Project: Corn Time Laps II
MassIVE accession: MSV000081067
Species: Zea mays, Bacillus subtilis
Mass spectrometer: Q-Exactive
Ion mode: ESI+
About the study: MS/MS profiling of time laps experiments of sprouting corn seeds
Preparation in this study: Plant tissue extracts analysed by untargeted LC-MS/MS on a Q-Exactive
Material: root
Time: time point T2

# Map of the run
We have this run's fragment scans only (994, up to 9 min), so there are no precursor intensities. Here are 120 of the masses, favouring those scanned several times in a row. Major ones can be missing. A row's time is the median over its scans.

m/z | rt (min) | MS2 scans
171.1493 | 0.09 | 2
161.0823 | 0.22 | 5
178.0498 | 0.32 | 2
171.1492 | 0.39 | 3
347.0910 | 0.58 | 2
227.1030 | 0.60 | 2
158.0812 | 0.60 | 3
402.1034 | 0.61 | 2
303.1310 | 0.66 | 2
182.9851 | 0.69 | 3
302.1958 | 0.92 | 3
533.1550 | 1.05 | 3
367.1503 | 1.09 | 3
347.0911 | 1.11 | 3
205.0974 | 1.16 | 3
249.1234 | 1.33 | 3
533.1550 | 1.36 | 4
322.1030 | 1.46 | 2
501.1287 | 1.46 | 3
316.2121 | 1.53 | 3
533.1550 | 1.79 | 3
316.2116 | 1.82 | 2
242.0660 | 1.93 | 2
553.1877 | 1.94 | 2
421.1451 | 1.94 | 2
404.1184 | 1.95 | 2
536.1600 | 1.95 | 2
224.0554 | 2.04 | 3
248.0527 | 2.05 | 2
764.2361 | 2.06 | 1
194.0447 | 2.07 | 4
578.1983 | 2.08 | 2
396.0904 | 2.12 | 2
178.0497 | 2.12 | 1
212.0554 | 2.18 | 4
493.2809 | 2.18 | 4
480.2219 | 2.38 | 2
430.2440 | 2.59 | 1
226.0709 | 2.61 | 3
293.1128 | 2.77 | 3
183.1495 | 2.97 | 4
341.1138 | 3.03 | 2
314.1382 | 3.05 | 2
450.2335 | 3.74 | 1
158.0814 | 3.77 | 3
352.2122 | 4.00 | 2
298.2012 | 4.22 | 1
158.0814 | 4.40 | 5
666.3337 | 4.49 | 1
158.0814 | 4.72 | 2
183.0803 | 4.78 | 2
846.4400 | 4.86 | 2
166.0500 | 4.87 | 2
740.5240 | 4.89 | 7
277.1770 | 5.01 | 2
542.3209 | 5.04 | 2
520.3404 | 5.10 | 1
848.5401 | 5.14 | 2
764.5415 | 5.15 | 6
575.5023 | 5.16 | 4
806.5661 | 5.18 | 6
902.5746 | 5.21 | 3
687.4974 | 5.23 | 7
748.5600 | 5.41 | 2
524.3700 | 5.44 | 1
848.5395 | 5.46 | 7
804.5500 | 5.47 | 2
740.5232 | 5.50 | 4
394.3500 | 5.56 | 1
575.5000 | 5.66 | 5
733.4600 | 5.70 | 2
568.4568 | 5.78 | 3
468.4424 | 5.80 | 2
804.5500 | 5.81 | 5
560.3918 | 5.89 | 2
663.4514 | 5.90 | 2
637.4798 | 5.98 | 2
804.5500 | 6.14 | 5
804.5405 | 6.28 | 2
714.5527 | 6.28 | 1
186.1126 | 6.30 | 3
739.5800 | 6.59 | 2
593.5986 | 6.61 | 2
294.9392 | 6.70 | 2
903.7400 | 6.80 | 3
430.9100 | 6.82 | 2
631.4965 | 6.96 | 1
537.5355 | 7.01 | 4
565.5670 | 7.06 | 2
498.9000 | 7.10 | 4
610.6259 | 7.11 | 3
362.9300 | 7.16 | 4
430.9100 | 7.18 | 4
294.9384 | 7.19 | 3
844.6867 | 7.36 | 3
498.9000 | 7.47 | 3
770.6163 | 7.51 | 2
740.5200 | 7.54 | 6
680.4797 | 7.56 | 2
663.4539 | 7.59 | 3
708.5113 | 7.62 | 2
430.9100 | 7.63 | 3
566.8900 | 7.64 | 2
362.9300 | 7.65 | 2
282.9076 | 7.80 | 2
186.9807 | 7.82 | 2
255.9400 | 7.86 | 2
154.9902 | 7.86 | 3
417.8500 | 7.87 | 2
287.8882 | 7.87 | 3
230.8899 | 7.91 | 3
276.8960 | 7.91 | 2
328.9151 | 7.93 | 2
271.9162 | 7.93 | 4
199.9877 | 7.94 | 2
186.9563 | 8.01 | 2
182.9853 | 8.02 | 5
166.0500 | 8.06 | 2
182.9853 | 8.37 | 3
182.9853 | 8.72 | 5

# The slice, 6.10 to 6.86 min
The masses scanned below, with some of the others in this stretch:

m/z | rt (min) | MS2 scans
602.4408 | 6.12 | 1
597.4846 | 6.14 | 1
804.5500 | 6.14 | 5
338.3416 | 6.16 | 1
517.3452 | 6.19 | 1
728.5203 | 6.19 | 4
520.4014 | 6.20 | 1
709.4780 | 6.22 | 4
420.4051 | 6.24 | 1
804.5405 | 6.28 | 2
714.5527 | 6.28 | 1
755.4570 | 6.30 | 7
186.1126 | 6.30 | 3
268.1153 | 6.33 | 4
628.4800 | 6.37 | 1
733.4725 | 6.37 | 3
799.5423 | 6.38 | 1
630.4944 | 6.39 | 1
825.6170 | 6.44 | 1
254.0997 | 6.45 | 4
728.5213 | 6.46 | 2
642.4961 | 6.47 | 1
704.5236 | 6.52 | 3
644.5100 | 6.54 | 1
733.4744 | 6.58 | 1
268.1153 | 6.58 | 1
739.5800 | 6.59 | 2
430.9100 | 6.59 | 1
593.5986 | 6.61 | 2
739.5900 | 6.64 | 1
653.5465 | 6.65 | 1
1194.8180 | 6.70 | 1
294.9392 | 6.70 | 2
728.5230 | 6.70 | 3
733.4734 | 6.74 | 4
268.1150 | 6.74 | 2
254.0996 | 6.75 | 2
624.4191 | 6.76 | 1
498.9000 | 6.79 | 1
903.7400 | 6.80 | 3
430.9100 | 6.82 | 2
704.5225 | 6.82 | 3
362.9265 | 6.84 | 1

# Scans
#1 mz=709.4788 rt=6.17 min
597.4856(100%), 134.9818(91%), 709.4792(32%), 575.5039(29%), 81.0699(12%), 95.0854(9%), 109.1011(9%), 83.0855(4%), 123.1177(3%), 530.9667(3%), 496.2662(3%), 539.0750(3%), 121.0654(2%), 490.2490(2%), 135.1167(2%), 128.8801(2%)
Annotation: Assigned product ions: 134.9818 CH5NaO4P+, 109.1011 C8H13+, 95.0854 C7H11+, 81.0699 C6H9+. C38H71NaO8P+; most likely C38H71O8P as [M+Na]+. No structure assigned. Estimated probability 0.98. Class: Glycerophospholipids.

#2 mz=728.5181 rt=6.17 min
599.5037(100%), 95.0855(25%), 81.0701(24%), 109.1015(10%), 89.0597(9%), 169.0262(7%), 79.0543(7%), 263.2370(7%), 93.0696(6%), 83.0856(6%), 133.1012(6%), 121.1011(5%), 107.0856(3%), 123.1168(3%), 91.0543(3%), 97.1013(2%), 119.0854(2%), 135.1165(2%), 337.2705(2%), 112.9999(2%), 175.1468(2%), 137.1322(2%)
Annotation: Likely CCCCCC=CCC=CCCCCCCCC(=O)OCC(COP(=O)(O)OC)OC(=O)CCCCCCCC=CCC=CCCCCC or a close isomer (C40H71O8P, [M+NH4]+). Estimated probability 0.74. Class: Glycerophospholipids.

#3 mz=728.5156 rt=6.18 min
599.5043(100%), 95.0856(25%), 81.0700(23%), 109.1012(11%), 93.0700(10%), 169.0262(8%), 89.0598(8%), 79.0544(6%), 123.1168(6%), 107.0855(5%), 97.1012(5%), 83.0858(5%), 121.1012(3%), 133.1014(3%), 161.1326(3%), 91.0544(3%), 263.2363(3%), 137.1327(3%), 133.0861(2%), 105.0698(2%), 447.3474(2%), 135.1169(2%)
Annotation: By mass alone: 109.1012 C8H13+, 95.0856 C7H11+, 93.0700 C7H9+, 89.0598 C4H9O2+, 81.0700 C6H9+. Formula: undetermined. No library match.

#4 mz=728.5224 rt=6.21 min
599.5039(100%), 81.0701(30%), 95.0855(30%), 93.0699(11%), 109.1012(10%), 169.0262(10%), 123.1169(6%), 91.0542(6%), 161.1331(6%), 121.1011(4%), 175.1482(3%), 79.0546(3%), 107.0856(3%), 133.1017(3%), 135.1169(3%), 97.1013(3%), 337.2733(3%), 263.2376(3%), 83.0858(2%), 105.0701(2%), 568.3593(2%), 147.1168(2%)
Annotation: Assigned ions: 599.5039 C39H67O4+, 169.0262 C4H10O5P+, 109.1012 C8H13+, 95.0855 C7H11+, 93.0699 C7H9+, 81.0701 C6H9+. Likely CCCCCC=CCC=CCCCCCCCC(=O)OCC(COP(=O)(O)OC)OC(=O)CCCCCCCC=CCC=CCCCCC or a close isomer (C40H71O8P, [M+NH4]+). Estimated probability 0.74.

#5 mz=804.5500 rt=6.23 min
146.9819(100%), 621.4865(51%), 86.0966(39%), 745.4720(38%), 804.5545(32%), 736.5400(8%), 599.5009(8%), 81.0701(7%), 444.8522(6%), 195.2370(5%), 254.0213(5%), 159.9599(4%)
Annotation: Best ion formula, uncertain: C44H80NNaO8P+. This spectrum alone may not be enough to confirm it. Estimated probability 0.68.

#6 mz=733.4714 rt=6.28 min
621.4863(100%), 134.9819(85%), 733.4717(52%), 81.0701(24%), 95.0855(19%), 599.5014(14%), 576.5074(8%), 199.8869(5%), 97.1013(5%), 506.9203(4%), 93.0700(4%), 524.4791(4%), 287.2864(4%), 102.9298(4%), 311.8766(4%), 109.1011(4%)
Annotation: By mass alone: 95.0855 C7H11+, 81.0701 C6H9+. Formula: undetermined. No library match.

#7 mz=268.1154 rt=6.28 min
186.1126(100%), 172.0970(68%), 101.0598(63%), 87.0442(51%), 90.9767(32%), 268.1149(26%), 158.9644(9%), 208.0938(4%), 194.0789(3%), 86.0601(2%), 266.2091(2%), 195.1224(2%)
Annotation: C11H19NNaO5+; most likely C11H19NO5 as [M+Na]+. No structure assigned. Another ion of the same compound would help confirm this. Estimated probability 0.71.

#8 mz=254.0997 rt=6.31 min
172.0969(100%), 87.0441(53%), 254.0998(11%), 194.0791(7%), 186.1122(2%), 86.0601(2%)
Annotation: Tentatively 2-[acetyl(2-acetyloxyethyl)amino]ethyl acetate, CC(=O)OCCN(CCOC(C)=O)C(C)=O (C10H17NO5, [M+Na]+). Estimated probability 0.65. Class: Carboxylic acids and derivatives.
Ranked candidates for C10H17NO5 [M+Na]+:
- 2-[acetyl(2-acetyloxyethyl)amino]ethyl acetate, CC(=O)OCCN(CCOC(C)=O)C(C)=O (65%)
- something else (35%)

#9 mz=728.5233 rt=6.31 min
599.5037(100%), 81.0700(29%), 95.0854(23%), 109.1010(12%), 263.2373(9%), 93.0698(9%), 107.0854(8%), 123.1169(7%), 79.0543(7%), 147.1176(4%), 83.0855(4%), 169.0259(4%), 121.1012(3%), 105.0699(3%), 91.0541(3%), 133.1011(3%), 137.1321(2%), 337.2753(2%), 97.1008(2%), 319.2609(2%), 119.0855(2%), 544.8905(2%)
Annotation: Assigned ions: 599.5037 C39H67O4+, 109.1010 C8H13+, 95.0854 C7H11+, 81.0700 C6H9+. Likely CCCCCC=CCC=CCCCCCCCC(=O)OCC(COP(=O)(O)OC)OC(=O)CCCCCCCC=CCC=CCCCCC or a close isomer (C40H71O8P, [M+NH4]+). Estimated probability 0.74. Class: Glycerophospholipids.

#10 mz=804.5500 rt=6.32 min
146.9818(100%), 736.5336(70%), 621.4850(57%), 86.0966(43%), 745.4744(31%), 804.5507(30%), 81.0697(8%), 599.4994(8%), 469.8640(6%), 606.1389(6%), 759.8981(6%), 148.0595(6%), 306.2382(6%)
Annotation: Precursor loses C3H9N to 745.4744. C44H80NNaO8P+; most likely C44H80NO8P as [M+Na]+. No structure assigned. This scan alone may not settle the call. Estimated probability 0.89.

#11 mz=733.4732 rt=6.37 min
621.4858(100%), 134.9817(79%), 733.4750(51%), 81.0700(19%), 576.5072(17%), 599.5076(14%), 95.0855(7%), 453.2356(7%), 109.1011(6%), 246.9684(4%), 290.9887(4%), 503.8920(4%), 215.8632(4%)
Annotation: Assigned ions: 453.2356 C22H39NaO6P+, 134.9817 CH5NaO4P+, 109.1011 C8H13+, 95.0855 C7H11+, 81.0700 C6H9+. Best ion formula, uncertain: C40H71NaO8P+.

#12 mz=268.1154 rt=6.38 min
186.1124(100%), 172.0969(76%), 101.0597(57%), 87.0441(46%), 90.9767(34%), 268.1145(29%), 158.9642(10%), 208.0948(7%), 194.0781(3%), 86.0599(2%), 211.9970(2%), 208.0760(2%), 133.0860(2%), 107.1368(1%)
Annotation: C11H19NNaO5+; most likely C11H19NO5 as [M+Na]+. No structure assigned. Another ion of the same compound would help confirm this. Estimated probability 0.76.

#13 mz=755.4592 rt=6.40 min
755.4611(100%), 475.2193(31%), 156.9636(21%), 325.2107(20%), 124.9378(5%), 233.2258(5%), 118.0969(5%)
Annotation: By mass alone: 118.0969 C4H12N3O+. Candidate ion formulas, none certain: C41H73O6P2S+, score 0.23. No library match.

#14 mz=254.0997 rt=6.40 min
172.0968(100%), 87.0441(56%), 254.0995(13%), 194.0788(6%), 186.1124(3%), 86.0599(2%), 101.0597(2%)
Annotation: Assigned product ions: 194.0788 C8H13NNaO3+, 172.0968 C8H14NO3+, 87.0441 C4H7O2+. Tentatively 2-[acetyl(2-acetyloxyethyl)amino]ethyl acetate, CC(=O)OCCN(CCOC(C)=O)C(C)=O (C10H17NO5, [M+Na]+). Estimated probability 0.65. Class: Carboxylic acids and derivatives.
Ranked candidates for C10H17NO5 [M+Na]+:
- 2-[acetyl(2-acetyloxyethyl)amino]ethyl acetate, CC(=O)OCCN(CCOC(C)=O)C(C)=O (65%)
- something else (35%)

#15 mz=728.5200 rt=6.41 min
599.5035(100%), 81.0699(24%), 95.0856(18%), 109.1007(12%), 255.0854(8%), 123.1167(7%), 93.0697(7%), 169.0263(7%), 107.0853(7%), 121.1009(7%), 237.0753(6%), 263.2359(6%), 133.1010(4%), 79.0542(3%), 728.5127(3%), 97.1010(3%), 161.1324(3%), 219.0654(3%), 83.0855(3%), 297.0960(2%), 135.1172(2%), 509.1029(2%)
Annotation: Peaks explained: 599.5035 C39H67O4+, 123.1167 C9H15+, 109.1007 C8H13+, 95.0856 C7H11+, 93.0697 C7H9+, 81.0699 C6H9+. Likely CCCCCC=CCC=CCCCCCCCC(=O)OCC(COP(=O)(O)OC)OC(=O)CCCCCCCC=CCC=CCCCCC or a close isomer (C40H71O8P, [M+NH4]+). Estimated probability 0.73. Class: Glycerophospholipids.

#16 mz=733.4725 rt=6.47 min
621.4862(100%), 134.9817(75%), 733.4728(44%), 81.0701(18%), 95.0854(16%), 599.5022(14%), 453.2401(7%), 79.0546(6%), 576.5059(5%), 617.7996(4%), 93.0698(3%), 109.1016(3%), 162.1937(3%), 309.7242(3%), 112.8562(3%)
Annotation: Fragment formulas: 134.9817 CH5NaO4P+, 95.0854 C7H11+, 81.0701 C6H9+, 79.0546 C6H7+. Best ion formula, uncertain: C40H71NaO8P+. Estimated probability 0.76.

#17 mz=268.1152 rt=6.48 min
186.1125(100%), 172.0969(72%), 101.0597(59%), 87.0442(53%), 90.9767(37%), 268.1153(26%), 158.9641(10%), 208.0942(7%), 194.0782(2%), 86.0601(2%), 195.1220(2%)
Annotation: C11H19NNaO5+; most likely C11H19NO5 as [M+Na]+. No structure assigned. Another ion of the same compound would help confirm this. Estimated probability 0.78.

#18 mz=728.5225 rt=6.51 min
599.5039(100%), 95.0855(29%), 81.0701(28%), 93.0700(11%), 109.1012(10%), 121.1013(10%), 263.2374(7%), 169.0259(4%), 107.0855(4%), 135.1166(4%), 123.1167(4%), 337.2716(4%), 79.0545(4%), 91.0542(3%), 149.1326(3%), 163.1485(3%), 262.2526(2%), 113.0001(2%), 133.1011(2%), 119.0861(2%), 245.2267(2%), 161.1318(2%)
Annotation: Peaks explained: 599.5039 C39H67O4+, 95.0855 C7H11+. Likely CCCCCC=CCC=CCCCCCCCC(=O)OCC(COP(=O)(O)OC)OC(=O)CCCCCCCC=CCC=CCCCCC or a close isomer (C40H71O8P, [M+NH4]+). Estimated probability 0.74. Class: Glycerophospholipids.

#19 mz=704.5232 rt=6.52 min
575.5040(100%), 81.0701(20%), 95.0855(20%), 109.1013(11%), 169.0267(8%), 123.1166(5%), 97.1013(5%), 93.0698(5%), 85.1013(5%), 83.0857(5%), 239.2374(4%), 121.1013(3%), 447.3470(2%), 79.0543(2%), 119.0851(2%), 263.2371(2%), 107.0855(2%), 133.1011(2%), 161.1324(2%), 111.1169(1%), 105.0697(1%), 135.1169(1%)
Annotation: Assigned ions: 575.5040 C37H67O4+, 95.0855 C7H11+, 81.0701 C6H9+. Tentatively CCCCCC=CCC=CCCCCCCCC(=O)OC(COC(=O)CCCCCCCCCCCCCCC)COP(=O)(O)OC or a related isomer (C38H71O8P, [M+NH4]+). Estimated probability 0.55.

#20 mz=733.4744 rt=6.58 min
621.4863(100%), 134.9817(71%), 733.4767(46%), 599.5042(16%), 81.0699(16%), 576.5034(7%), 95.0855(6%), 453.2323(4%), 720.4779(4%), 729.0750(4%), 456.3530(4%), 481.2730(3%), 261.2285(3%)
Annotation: Fragments: 134.9817 CH5NaO4P+, 81.0699 C6H9+. Best ion formula, uncertain: C40H71NaO8P+. Estimated probability 0.76.

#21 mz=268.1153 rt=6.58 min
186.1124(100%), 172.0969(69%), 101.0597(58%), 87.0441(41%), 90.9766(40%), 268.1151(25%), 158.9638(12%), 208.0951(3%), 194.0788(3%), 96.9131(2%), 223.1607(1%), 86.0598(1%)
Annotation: Best ion formula, uncertain: C11H19NNaO5+. Another ion of the same compound would help confirm this. Estimated probability 0.73.

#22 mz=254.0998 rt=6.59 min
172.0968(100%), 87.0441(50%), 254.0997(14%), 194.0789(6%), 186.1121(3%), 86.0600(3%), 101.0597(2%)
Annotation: Peaks explained: 194.0789 C8H13NNaO3+, 172.0968 C8H14NO3+, 87.0441 C4H7O2+. Tentatively 2-[acetyl(2-acetyloxyethyl)amino]ethyl acetate, CC(=O)OCCN(CCOC(C)=O)C(C)=O (C10H17NO5, [M+Na]+). Estimated probability 0.65.
Ranked candidates for C10H17NO5 [M+Na]+:
- 2-[acetyl(2-acetyloxyethyl)amino]ethyl acetate, CC(=O)OCCN(CCOC(C)=O)C(C)=O (65%)
- something else (35%)

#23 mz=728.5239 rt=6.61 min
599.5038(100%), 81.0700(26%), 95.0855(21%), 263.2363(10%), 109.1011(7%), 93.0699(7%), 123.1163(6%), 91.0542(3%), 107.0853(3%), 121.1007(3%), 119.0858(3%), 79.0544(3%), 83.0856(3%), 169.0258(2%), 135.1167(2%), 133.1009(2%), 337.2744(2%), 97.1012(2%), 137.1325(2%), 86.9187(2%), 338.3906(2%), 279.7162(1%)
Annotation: Fragment formulas: 599.5038 C39H67O4+, 263.2363 C18H31O+, 95.0855 C7H11+, 81.0700 C6H9+. Likely CCCCCC=CCC=CCCCCCCCC(=O)OCC(COP(=O)(O)OC)OC(=O)CCCCCCCC=CCC=CCCCCC or a close isomer (C40H71O8P, [M+NH4]+). Estimated probability 0.74.

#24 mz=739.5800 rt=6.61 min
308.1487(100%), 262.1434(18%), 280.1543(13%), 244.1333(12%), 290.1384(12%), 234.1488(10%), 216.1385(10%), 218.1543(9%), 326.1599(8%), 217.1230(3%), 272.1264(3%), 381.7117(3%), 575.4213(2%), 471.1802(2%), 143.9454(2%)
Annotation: Candidate ion formulas, none certain: C42H79N2O8+, score 0.21. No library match.

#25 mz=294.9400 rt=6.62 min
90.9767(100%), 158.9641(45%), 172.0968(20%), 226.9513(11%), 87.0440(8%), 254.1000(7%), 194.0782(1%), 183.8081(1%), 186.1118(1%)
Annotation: Likely salt cluster ion. Estimated probability 0.80.

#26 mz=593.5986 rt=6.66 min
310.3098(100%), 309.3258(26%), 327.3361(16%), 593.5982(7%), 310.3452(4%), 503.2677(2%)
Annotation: Assigned product ions: 327.3361 C20H43N2O+, 310.3452 C21H44N+, 310.3098 C20H40NO+, 309.3258 C20H41N2+. Likely CCCCCCCCCCCCCCCCCC(=O)NCCNC(=O)CCCCCCCCCCCCCCCCC or a close isomer (C38H76N2O2, [M+H]+). Estimated probability 0.75. Class: Fatty Acyls.

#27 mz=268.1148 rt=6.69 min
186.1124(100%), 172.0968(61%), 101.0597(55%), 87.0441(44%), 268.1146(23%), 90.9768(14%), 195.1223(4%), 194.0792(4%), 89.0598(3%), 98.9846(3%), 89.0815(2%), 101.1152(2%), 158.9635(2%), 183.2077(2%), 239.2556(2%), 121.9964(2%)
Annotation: C11H19NNaO5+; most likely C11H19NO5 as [M+Na]+. No structure assigned. Estimated probability 0.76. Class: Carboxylic acids and derivatives. Another ion of the same compound would help confirm this.

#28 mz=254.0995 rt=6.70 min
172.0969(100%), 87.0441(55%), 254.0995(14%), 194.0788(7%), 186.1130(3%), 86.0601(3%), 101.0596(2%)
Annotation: Assigned product ions: 194.0788 C8H13NNaO3+, 172.0969 C8H14NO3+, 87.0441 C4H7O2+. Tentatively 2-[acetyl(2-acetyloxyethyl)amino]ethyl acetate, CC(=O)OCCN(CCOC(C)=O)C(C)=O (C10H17NO5, [M+Na]+). Estimated probability 0.65. Class: Carboxylic acids and derivatives.
Ranked candidates for C10H17NO5 [M+Na]+:
- 2-[acetyl(2-acetyloxyethyl)amino]ethyl acetate, CC(=O)OCCN(CCOC(C)=O)C(C)=O (65%)
- something else (35%)

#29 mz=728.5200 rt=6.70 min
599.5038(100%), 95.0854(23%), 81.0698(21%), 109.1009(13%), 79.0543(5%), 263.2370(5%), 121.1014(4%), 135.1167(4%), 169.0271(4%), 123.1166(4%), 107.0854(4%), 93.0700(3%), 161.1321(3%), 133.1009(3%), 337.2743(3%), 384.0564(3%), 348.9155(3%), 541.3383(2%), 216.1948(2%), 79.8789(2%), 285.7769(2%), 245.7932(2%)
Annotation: Peaks explained: 599.5038 C39H67O4+, 109.1009 C8H13+, 95.0854 C7H11+, 81.0698 C6H9+. Likely CCCCCC=CCC=CCCCCCCCC(=O)OCC(COP(=O)(O)OC)OC(=O)CCCCCCCC=CCC=CCCCCC or a close isomer (C40H71O8P, [M+NH4]+). Estimated probability 0.73.

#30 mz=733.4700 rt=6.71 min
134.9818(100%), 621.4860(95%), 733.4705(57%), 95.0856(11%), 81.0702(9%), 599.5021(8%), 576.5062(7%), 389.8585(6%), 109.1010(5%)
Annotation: Best ion formula, uncertain: C40H69NaO8P+. The selected precursor is its M+2 isotope peak. Estimated probability 0.52.

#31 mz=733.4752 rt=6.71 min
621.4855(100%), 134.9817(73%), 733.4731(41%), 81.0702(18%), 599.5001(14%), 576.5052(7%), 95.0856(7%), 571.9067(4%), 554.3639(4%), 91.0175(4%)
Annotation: Fragment formulas: 599.5001 C37H68NaO4+, 134.9817 CH5NaO4P+, 95.0856 C7H11+, 81.0702 C6H9+. Tentatively CCCCCC=CCC=CCCCCCCCC(=O)OCC(COP(=O)(O)OC)OC(=O)CCCCCCCC=CCC=CCCCCC or a related isomer (C40H71O8P, [M+Na]+). Estimated probability 0.61.

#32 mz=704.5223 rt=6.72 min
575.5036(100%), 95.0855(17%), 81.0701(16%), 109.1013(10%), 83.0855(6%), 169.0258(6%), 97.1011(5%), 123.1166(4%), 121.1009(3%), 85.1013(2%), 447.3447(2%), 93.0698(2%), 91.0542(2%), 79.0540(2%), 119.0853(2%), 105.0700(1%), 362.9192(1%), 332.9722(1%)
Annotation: Tentatively CCCCCC=CCC=CCCCCCCCC(=O)OC(COC(=O)CCCCCCCCCCCCCCC)COP(=O)(O)OC or a related isomer (C38H71O8P, [M+NH4]+). Estimated probability 0.55.

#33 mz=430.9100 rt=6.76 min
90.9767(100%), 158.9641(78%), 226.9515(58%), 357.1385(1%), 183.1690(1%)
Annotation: Likely salt cluster ion. Estimated probability 0.80.

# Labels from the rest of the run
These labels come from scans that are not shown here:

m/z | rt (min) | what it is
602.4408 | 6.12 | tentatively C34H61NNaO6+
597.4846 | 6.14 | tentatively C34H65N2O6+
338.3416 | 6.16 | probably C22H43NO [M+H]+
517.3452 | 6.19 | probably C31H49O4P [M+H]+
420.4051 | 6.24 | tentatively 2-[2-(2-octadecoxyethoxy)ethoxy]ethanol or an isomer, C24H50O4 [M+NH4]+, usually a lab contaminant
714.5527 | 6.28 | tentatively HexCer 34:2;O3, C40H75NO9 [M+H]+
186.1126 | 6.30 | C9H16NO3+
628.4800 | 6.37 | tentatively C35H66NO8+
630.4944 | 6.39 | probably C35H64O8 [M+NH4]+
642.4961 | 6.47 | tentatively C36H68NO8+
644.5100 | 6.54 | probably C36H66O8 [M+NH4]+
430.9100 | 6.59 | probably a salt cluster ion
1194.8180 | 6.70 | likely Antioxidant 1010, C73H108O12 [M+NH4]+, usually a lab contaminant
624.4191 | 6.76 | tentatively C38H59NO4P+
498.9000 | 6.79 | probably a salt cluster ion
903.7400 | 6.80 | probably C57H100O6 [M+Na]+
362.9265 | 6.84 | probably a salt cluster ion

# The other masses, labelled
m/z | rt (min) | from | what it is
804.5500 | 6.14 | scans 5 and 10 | probably C44H80NO8P [M+Na]+
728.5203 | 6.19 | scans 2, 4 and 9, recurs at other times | likely CCCCCC=CCC=CCCCCCCCC(=O)OCC(COP(=O)(O)OC)OC(=O)CCCCCCCC=CCC=CCCCCC or an isomer, C40H71O8P [M+NH4]+ (perhaps background, or a peak's tail)
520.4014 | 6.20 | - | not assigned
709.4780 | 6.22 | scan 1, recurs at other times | probably C38H71O8P [M+Na]+ (perhaps background, or a peak's tail)
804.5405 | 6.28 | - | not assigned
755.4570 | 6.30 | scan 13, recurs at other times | not assigned (perhaps background, or a peak's tail)
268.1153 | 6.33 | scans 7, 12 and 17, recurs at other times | probably C11H19NO5 [M+Na]+ (perhaps background, or a peak's tail)
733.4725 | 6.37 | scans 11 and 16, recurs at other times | tentatively C40H71NaO8P+ (perhaps background, or a peak's tail)
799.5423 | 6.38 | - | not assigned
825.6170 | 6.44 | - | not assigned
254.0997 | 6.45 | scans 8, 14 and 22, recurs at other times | tentatively 2-[acetyl(2-acetyloxyethyl)amino]ethyl acetate, C10H17NO5 [M+Na]+, usually a lab contaminant (perhaps background, or a peak's tail)
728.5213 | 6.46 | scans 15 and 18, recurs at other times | likely CCCCCC=CCC=CCCCCCCCC(=O)OCC(COP(=O)(O)OC)OC(=O)CCCCCCCC=CCC=CCCCCC or an isomer, C40H71O8P [M+NH4]+ (perhaps background, or a peak's tail)
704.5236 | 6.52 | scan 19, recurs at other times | tentatively CCCCCC=CCC=CCCCCCCCC(=O)OC(COC(=O)CCCCCCCCCCCCCCC)COP(=O)(O)OC or an isomer, C38H71O8P [M+NH4]+ (perhaps background, or a peak's tail)
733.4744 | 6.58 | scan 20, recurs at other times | tentatively C40H71NaO8P+ (perhaps background, or a peak's tail)
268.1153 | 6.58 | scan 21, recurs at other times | tentatively C11H19NNaO5+ (perhaps background, or a peak's tail)
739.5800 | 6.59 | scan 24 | not assigned
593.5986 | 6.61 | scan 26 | likely CCCCCCCCCCCCCCCCCC(=O)NCCNC(=O)CCCCCCCCCCCCCCCCC or an isomer, C38H76N2O2 [M+H]+, usually a lab contaminant
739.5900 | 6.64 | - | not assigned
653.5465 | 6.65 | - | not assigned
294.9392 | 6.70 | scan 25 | probably a salt cluster ion
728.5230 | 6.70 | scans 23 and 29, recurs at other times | likely CCCCCC=CCC=CCCCCCCCC(=O)OCC(COP(=O)(O)OC)OC(=O)CCCCCCCC=CCC=CCCCCC or an isomer, C40H71O8P [M+NH4]+ (perhaps background, or a peak's tail)
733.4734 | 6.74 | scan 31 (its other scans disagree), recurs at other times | tentatively CCCCCC=CCC=CCCCCCCCC(=O)OCC(COP(=O)(O)OC)OC(=O)CCCCCCCC=CCC=CCCCCC or an isomer, C40H71O8P [M+Na]+ (perhaps background, or a peak's tail)
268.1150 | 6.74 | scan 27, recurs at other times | probably C11H19NO5 [M+Na]+ (perhaps background, or a peak's tail)
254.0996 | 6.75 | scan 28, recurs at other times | tentatively 2-[acetyl(2-acetyloxyethyl)amino]ethyl acetate, C10H17NO5 [M+Na]+, usually a lab contaminant (perhaps background, or a peak's tail)
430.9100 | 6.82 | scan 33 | probably a salt cluster ion
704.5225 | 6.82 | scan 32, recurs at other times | tentatively CCCCCC=CCC=CCCCCCCCC(=O)OC(COC(=O)CCCCCCCCCCCCCCC)COP(=O)(O)OC or an isomer, C38H71O8P [M+NH4]+ (perhaps background, or a peak's tail)